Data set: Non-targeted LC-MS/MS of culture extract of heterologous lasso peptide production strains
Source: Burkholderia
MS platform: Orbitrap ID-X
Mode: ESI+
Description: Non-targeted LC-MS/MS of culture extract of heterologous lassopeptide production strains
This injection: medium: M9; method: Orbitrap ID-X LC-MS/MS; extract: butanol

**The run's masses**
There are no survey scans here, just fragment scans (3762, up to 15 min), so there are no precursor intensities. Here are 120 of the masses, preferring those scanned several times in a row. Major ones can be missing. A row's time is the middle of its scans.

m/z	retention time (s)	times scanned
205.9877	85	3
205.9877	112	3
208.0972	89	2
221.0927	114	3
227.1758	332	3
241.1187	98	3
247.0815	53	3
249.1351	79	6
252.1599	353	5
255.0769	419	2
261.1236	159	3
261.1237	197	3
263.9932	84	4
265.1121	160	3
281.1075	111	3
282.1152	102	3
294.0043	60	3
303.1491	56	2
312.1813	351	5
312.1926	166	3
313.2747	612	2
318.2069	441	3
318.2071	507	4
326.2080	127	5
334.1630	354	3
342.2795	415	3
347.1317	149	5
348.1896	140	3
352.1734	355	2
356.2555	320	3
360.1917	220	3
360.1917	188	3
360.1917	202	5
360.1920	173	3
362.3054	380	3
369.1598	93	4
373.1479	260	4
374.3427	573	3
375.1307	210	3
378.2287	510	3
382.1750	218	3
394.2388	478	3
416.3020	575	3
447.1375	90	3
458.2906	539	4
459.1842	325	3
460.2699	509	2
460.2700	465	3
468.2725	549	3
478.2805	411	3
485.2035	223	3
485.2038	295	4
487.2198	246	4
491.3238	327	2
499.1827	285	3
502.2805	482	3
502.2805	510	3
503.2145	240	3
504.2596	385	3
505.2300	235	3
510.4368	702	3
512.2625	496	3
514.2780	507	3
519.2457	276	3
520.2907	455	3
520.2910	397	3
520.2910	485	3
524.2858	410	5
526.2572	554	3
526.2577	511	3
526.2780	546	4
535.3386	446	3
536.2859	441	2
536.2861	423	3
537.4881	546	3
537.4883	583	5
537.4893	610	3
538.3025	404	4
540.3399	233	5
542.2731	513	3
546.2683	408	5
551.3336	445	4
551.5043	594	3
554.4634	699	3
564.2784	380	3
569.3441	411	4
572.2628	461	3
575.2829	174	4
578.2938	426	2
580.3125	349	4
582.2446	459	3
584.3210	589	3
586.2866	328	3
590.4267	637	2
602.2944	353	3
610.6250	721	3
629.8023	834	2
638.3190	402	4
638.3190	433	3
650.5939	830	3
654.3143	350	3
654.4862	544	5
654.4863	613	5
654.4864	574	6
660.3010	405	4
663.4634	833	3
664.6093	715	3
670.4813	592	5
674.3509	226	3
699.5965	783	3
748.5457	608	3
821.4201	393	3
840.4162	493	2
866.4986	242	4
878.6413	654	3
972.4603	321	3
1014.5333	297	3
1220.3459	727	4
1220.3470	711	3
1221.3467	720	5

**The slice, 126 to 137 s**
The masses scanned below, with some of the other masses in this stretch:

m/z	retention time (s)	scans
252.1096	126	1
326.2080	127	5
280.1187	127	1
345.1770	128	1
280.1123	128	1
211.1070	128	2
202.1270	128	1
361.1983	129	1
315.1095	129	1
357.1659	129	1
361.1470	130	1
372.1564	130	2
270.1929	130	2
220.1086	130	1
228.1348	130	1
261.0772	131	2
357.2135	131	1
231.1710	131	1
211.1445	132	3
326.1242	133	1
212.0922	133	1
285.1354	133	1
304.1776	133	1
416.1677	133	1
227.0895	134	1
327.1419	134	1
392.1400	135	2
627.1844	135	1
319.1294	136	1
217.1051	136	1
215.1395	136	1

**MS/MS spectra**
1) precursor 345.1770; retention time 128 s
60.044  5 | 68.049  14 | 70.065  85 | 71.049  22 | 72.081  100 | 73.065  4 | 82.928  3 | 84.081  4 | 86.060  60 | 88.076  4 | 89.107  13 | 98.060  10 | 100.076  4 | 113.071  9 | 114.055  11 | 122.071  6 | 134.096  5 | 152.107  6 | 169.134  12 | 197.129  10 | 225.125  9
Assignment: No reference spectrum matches. Tentative formulas, best first: C14H25N4O6+, score 0.31. Small ions: 169.134 C9H17N2O+, 152.107 C9H14NO+, 122.071 C6H8N3+, 114.055 C5H8NO2+, 113.071 C5H9N2O+, 98.060 C5H8NO+, 89.107 C4H13N2+, 86.060 C4H8NO+, 72.081 C4H10N+, 71.049 C4H7O+, 70.065 C4H8N+, 68.049 C4H6N+, 60.044 C2H6NO+. Often a marker: 70.065 (proline immonium); isomers are possible.

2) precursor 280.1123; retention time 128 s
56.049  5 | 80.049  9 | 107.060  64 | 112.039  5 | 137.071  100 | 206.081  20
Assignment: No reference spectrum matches. Tentative formulas, best first: C13H18N3O2S+, score 0.80. If right, neutral C13H17N3O2S, [M+H]+. Assuming C13H18N3O2S+: fragment formulas: 137.071 C7H9N2O+, 112.039 C5H6NO2+, 107.060 C6H7N2+, 80.049 C5H6N+, 56.049 C3H6N+.

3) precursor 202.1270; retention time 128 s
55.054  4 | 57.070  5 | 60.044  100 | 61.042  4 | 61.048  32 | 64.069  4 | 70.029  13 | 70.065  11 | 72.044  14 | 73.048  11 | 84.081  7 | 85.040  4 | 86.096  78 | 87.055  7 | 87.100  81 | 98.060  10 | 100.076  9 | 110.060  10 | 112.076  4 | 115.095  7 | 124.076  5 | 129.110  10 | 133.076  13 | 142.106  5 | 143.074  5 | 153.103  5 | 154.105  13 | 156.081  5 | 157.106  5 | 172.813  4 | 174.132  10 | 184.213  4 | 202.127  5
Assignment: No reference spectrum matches. No confident formula. Small ions: 100.076 C5H10NO+, 98.060 C5H8NO+, 86.096 C5H12N+, 84.081 C5H10N+, 72.044 C3H6NO+, 70.065 C4H8N+, 70.029 C3H4NO+, 60.044 C2H6NO+. Often a marker: 86.096 (leucine or isoleucine immonium); isomers are possible.

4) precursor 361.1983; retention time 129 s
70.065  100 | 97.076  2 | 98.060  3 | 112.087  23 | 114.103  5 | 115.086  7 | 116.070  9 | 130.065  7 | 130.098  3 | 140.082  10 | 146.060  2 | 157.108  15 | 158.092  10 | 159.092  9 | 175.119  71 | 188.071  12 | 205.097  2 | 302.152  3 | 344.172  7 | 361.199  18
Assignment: Likely formula C17H24N6O3 ([M+H]+, ion C17H25N6O3+). (p = 0.95). Likely class: Carboxylic acids and derivatives.
Peak formulas, by exact mass: 361.199 C17H25N6O3+ (precursor) | 344.172 C17H22N5O3+ (loss of NH3) | 188.071 C11H10NO2+ | 175.119 C6H15N4O2+ | 159.092 C10H11N2+ | 158.092 C6H12N3O2+ | 157.108 C6H13N4O+ | 140.082 C6H10N3O+ | 130.065 C9H8N+ | 116.070 C5H10NO2+ | 115.086 C5H11N2O+ | 114.103 C5H12N3+ | 112.087 C5H10N3+ | 70.065 C4H8N+
Candidates for C17H24N6O3 [M+H]+, with the chance of each: N=C(N)NCCCC(N)C(=O)NC(Cc1c[nH]c2ccccc12)C(=O)O (0.19) | not listed (0.81)

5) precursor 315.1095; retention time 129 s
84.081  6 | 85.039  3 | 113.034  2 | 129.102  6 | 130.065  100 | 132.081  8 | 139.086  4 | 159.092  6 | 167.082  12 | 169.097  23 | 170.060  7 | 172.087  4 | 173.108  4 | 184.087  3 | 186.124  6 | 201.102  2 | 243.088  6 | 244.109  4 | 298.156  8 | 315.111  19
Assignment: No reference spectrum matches. Tentative formulas, best first: C15H15N4O4+, score 0.69. If right, neutral C15H14N4O4, [M+H]+. Assuming C15H15N4O4+: fragment formulas: 244.109 C13H14N3O2+, 243.088 C12H11N4O2+, 170.060 C11H8NO+, 167.082 C8H11N2O2+, 159.092 C10H11N2+, 132.081 C9H10N+, 130.065 C9H8N+, 84.081 C5H10N+.

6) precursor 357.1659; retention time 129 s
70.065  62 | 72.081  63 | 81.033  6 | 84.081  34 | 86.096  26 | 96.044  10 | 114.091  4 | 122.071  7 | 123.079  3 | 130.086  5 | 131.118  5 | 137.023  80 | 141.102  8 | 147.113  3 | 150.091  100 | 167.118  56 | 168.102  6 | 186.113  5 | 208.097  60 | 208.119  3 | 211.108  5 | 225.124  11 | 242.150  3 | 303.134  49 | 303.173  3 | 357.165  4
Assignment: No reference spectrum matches. Tentative formulas, best first: C16H25N2O7+, score 0.73. If right, neutral C16H24N2O7, [M+H]+. Assuming C16H25N2O7+: assigned product ions: 303.134 C16H19N2O4+, 225.124 C11H17N2O3+, 211.108 C10H15N2O3+, 208.097 C11H14NO3+, 186.113 C9H16NO3+, 168.102 C9H14NO2+, 167.118 C9H15N2O+, 150.091 C9H12NO+, 141.102 C7H13N2O+, 137.023 C7H5O3+, 131.118 C6H15N2O+, 130.086 C6H12NO2+, 96.044 C5H6NO+, 86.096 C5H12N+, 84.081 C5H10N+, 81.033 C5H5O+, 72.081 C4H10N+, 70.065 C4H8N+. Losses from the precursor: 3 H2O to 303.134, C5H8O4 to 225.124.

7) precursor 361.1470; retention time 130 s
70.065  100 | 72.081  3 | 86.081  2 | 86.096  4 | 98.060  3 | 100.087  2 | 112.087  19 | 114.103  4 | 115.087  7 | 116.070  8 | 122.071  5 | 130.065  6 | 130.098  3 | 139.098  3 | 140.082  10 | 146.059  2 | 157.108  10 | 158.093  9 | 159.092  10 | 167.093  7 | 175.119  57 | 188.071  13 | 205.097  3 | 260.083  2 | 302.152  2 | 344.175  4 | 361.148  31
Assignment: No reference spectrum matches. Tentative formulas, best first: C12H21N6O7+, score 0.08. Small ions: 167.093 C7H11N4O+, 159.092 C10H11N2+, 157.108 C6H13N4O+, 140.082 C6H10N3O+, 130.065 C9H8N+, 122.071 C6H8N3+, 116.070 C5H10NO2+, 115.087 C5H11N2O+, 112.087 C5H10N3+, 70.065 C4H8N+. Often a marker: 70.065 (proline immonium); isomers are possible.

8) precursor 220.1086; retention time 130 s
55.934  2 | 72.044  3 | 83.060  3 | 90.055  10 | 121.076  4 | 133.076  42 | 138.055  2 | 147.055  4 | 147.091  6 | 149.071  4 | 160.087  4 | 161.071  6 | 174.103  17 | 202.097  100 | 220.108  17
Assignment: Likely formula C11H13N3O2 ([M+H]+, ion C11H14N3O2+). (p = 0.95).
Peak formulas, by exact mass: 220.108 C11H14N3O2+ (precursor) | 202.097 C11H12N3O+ (loss of H2O) | 174.103 C10H12N3+ (loss of CH2O2) | 161.071 C9H9N2O+ (loss of C2H5NO) | 147.091 C9H11N2+ (loss of C2H3NO2) | 133.076 C8H9N2+ (loss of C3H5NO2) | 90.055 C3H8NO2+

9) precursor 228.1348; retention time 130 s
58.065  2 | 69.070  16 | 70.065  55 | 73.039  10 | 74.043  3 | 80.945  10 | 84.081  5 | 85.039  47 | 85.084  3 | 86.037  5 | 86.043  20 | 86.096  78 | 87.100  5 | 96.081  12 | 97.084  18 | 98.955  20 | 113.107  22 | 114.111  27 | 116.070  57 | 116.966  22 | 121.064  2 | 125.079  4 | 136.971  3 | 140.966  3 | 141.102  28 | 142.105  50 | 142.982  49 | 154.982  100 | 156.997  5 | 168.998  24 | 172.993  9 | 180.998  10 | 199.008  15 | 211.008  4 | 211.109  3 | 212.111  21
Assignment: Composition C10H18N3O3+; not identified further. A better scan would help confirm this. Much of the strong signal is not assigned to this ion.

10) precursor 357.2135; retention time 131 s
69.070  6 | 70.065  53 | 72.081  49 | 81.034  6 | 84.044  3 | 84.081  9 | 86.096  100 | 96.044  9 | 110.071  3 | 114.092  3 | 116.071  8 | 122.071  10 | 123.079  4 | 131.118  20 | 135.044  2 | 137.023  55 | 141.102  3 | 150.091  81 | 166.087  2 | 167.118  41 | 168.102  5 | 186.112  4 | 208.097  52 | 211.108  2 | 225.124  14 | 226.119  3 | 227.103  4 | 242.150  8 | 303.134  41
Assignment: Best ion formula, uncertain: C16H29N4O5+. (p = 0.58).
Peak formulas, by exact mass: 242.150 C11H20N3O3+ | 225.124 C11H17N2O3+ | 208.097 C11H14NO3+ | 186.112 C9H16NO3+ | 168.102 C9H14NO2+ | 167.118 C9H15N2O+ | 150.091 C9H12NO+ | 137.023 C7H5O3+ | 131.118 C6H15N2O+ | 122.071 C6H8N3+ | 116.071 C5H10NO2+ | 96.044 C5H6NO+ | 86.096 C5H12N+ | 84.081 C5H10N+ | 81.034 C5H5O+ | 72.081 C4H10N+ | 70.065 C4H8N+ | 69.070 C5H9+

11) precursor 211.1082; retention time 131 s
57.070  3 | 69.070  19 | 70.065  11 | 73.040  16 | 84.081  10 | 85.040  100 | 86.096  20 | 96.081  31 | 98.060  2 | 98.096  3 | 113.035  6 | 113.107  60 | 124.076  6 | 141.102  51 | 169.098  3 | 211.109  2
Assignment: Composition C10H15N2O3+; not identified further. (p = 0.94). Likely class: Carboxylic acids and derivatives.
Peak formulas, by exact mass: 211.109 C10H15N2O3+ (precursor) | 141.102 C7H13N2O+ (loss of C3H2O2) | 124.076 C7H10NO+ (loss of C3H5NO2) | 113.107 C6H13N2+ (loss of C4H2O3) | 113.035 C4H5N2O2+ (loss of C6H10O) | 96.081 C6H10N+ | 86.096 C5H12N+ | 85.040 C3H5N2O+ | 84.081 C5H10N+ | 73.040 C2H5N2O+ | 70.065 C4H8N+ | 69.070 C5H9+
Candidates for C10H14N2O3 [M+H]+, with the chance of each: 1-acetyl-3-(2-methylpropylidene)piperazine-2,5-dione, CC(=O)N1CC(=O)NC(=CC(C)C)C1=O (0.16) | not listed (0.84)

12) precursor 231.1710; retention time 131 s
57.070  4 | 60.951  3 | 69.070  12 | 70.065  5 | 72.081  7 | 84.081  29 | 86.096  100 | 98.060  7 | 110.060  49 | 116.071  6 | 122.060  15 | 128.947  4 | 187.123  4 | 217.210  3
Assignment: Likely formula C11H22N2O3 ([M+H]+, ion C11H23N2O3+). (p = 0.79). Likely class: Carboxylic acids and derivatives.
Peak formulas, by exact mass: 122.060 C7H8NO+ | 116.071 C5H10NO2+ | 110.060 C6H8NO+ | 98.060 C5H8NO+ | 86.096 C5H12N+ | 84.081 C5H10N+ | 72.081 C4H10N+ | 70.065 C4H8N+ | 69.070 C5H9+ | 57.070 C4H9+
Candidates for C11H22N2O3 [M+H]+, with the chance of each: Leucylvaline, CC(C)CC(N)C(=O)NC(C(=O)O)C(C)C (0.10) | H-Ile-Val-OH, CCC(C)C(N)C(=O)NC(C(=O)O)C(C)C (0.05) | CCCCNCC(=O)NC(C(=O)O)C(C)C (0.04) | not listed (0.81)

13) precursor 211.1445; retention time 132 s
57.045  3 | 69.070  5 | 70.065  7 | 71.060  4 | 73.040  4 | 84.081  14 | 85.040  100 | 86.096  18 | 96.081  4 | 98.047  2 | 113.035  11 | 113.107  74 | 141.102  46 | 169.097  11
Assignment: Composition C11H19N2O2+; not identified further. (p = 1.00).
Peak formulas, by exact mass: 169.097 C8H13N2O2+ (loss of C3H6) | 141.102 C7H13N2O+ (loss of C4H6O) | 113.107 C6H13N2+ (loss of C5H6O2) | 113.035 C4H5N2O2+ (loss of C7H14) | 86.096 C5H12N+ | 85.040 C3H5N2O+ | 84.081 C5H10N+ | 73.040 C2H5N2O+ | 70.065 C4H8N+ | 69.070 C5H9+

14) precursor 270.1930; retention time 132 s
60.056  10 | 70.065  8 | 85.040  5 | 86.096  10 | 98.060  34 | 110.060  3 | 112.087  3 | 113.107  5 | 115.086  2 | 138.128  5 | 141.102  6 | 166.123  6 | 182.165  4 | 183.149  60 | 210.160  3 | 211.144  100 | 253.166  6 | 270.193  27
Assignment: Likely formula C12H23N5O2 ([M+H]+, ion C12H24N5O2+). (p = 1.00). Likely class: Carboxylic acids and derivatives.
Peak formulas, by exact mass: 270.193 C12H24N5O2+ (precursor) | 253.166 C12H21N4O2+ (loss of NH3) | 211.144 C11H19N2O2+ (loss of CH5N3) | 183.149 C10H19N2O+ (loss of C2H5N3O) | 182.165 C10H20N3+ (loss of C2H4N2O2) | 166.123 C10H16NO+ | 141.102 C7H13N2O+ | 138.128 C9H16N+ | 113.107 C6H13N2+ | 98.060 C5H8NO+ | 86.096 C5H12N+ | 85.040 C3H5N2O+ | 70.065 C4H8N+
Candidates for C12H23N5O2 [M+H]+, with the chance of each: cyclo(L-Leu-Arg), CC(C)CC1NC(=O)C(CCCNC(=N)N)NC1=O (0.44) | CCC(C)C1NC(=O)C(CCCNC(=N)N)NC1=O (in silico) (0.07) | not listed (0.49)

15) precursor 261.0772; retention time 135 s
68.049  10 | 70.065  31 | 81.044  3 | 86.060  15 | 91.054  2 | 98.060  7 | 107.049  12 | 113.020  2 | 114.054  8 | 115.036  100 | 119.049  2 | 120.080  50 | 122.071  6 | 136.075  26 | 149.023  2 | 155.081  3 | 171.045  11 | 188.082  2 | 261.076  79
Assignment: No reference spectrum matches. No confident formula. Small ions: 122.071 C6H8N3+, 120.080 C8H10N+, 70.065 C4H8N+, 68.049 C4H6N+. Often a marker: 120.080 (phenylalanine immonium), 70.065 (proline immonium); isomers are possible.

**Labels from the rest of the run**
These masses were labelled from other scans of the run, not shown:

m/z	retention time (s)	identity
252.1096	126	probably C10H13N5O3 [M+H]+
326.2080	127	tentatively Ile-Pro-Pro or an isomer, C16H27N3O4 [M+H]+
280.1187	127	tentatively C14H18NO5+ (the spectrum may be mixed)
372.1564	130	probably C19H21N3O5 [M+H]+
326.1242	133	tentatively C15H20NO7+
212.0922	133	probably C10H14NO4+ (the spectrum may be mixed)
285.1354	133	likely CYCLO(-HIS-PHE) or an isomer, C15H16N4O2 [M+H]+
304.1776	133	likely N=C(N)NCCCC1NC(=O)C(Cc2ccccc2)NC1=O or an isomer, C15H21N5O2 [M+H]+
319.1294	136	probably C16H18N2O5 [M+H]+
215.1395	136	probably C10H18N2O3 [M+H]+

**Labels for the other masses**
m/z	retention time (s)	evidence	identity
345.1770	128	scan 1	unassigned
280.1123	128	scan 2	unassigned
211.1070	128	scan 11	C10H15N2O3+
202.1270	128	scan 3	unassigned
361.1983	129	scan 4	probably C17H24N6O3 [M+H]+
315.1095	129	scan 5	unassigned
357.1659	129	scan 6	unassigned
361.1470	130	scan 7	unassigned
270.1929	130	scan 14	probably C12H23N5O2 [M+H]+
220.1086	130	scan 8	probably C11H13N3O2 [M+H]+
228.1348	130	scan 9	probably C10H18N3O3+ (the spectrum may be mixed)
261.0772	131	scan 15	unassigned
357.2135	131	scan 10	tentatively C16H29N4O5+
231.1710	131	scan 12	probably C11H22N2O3 [M+H]+
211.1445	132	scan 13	C11H19N2O2+
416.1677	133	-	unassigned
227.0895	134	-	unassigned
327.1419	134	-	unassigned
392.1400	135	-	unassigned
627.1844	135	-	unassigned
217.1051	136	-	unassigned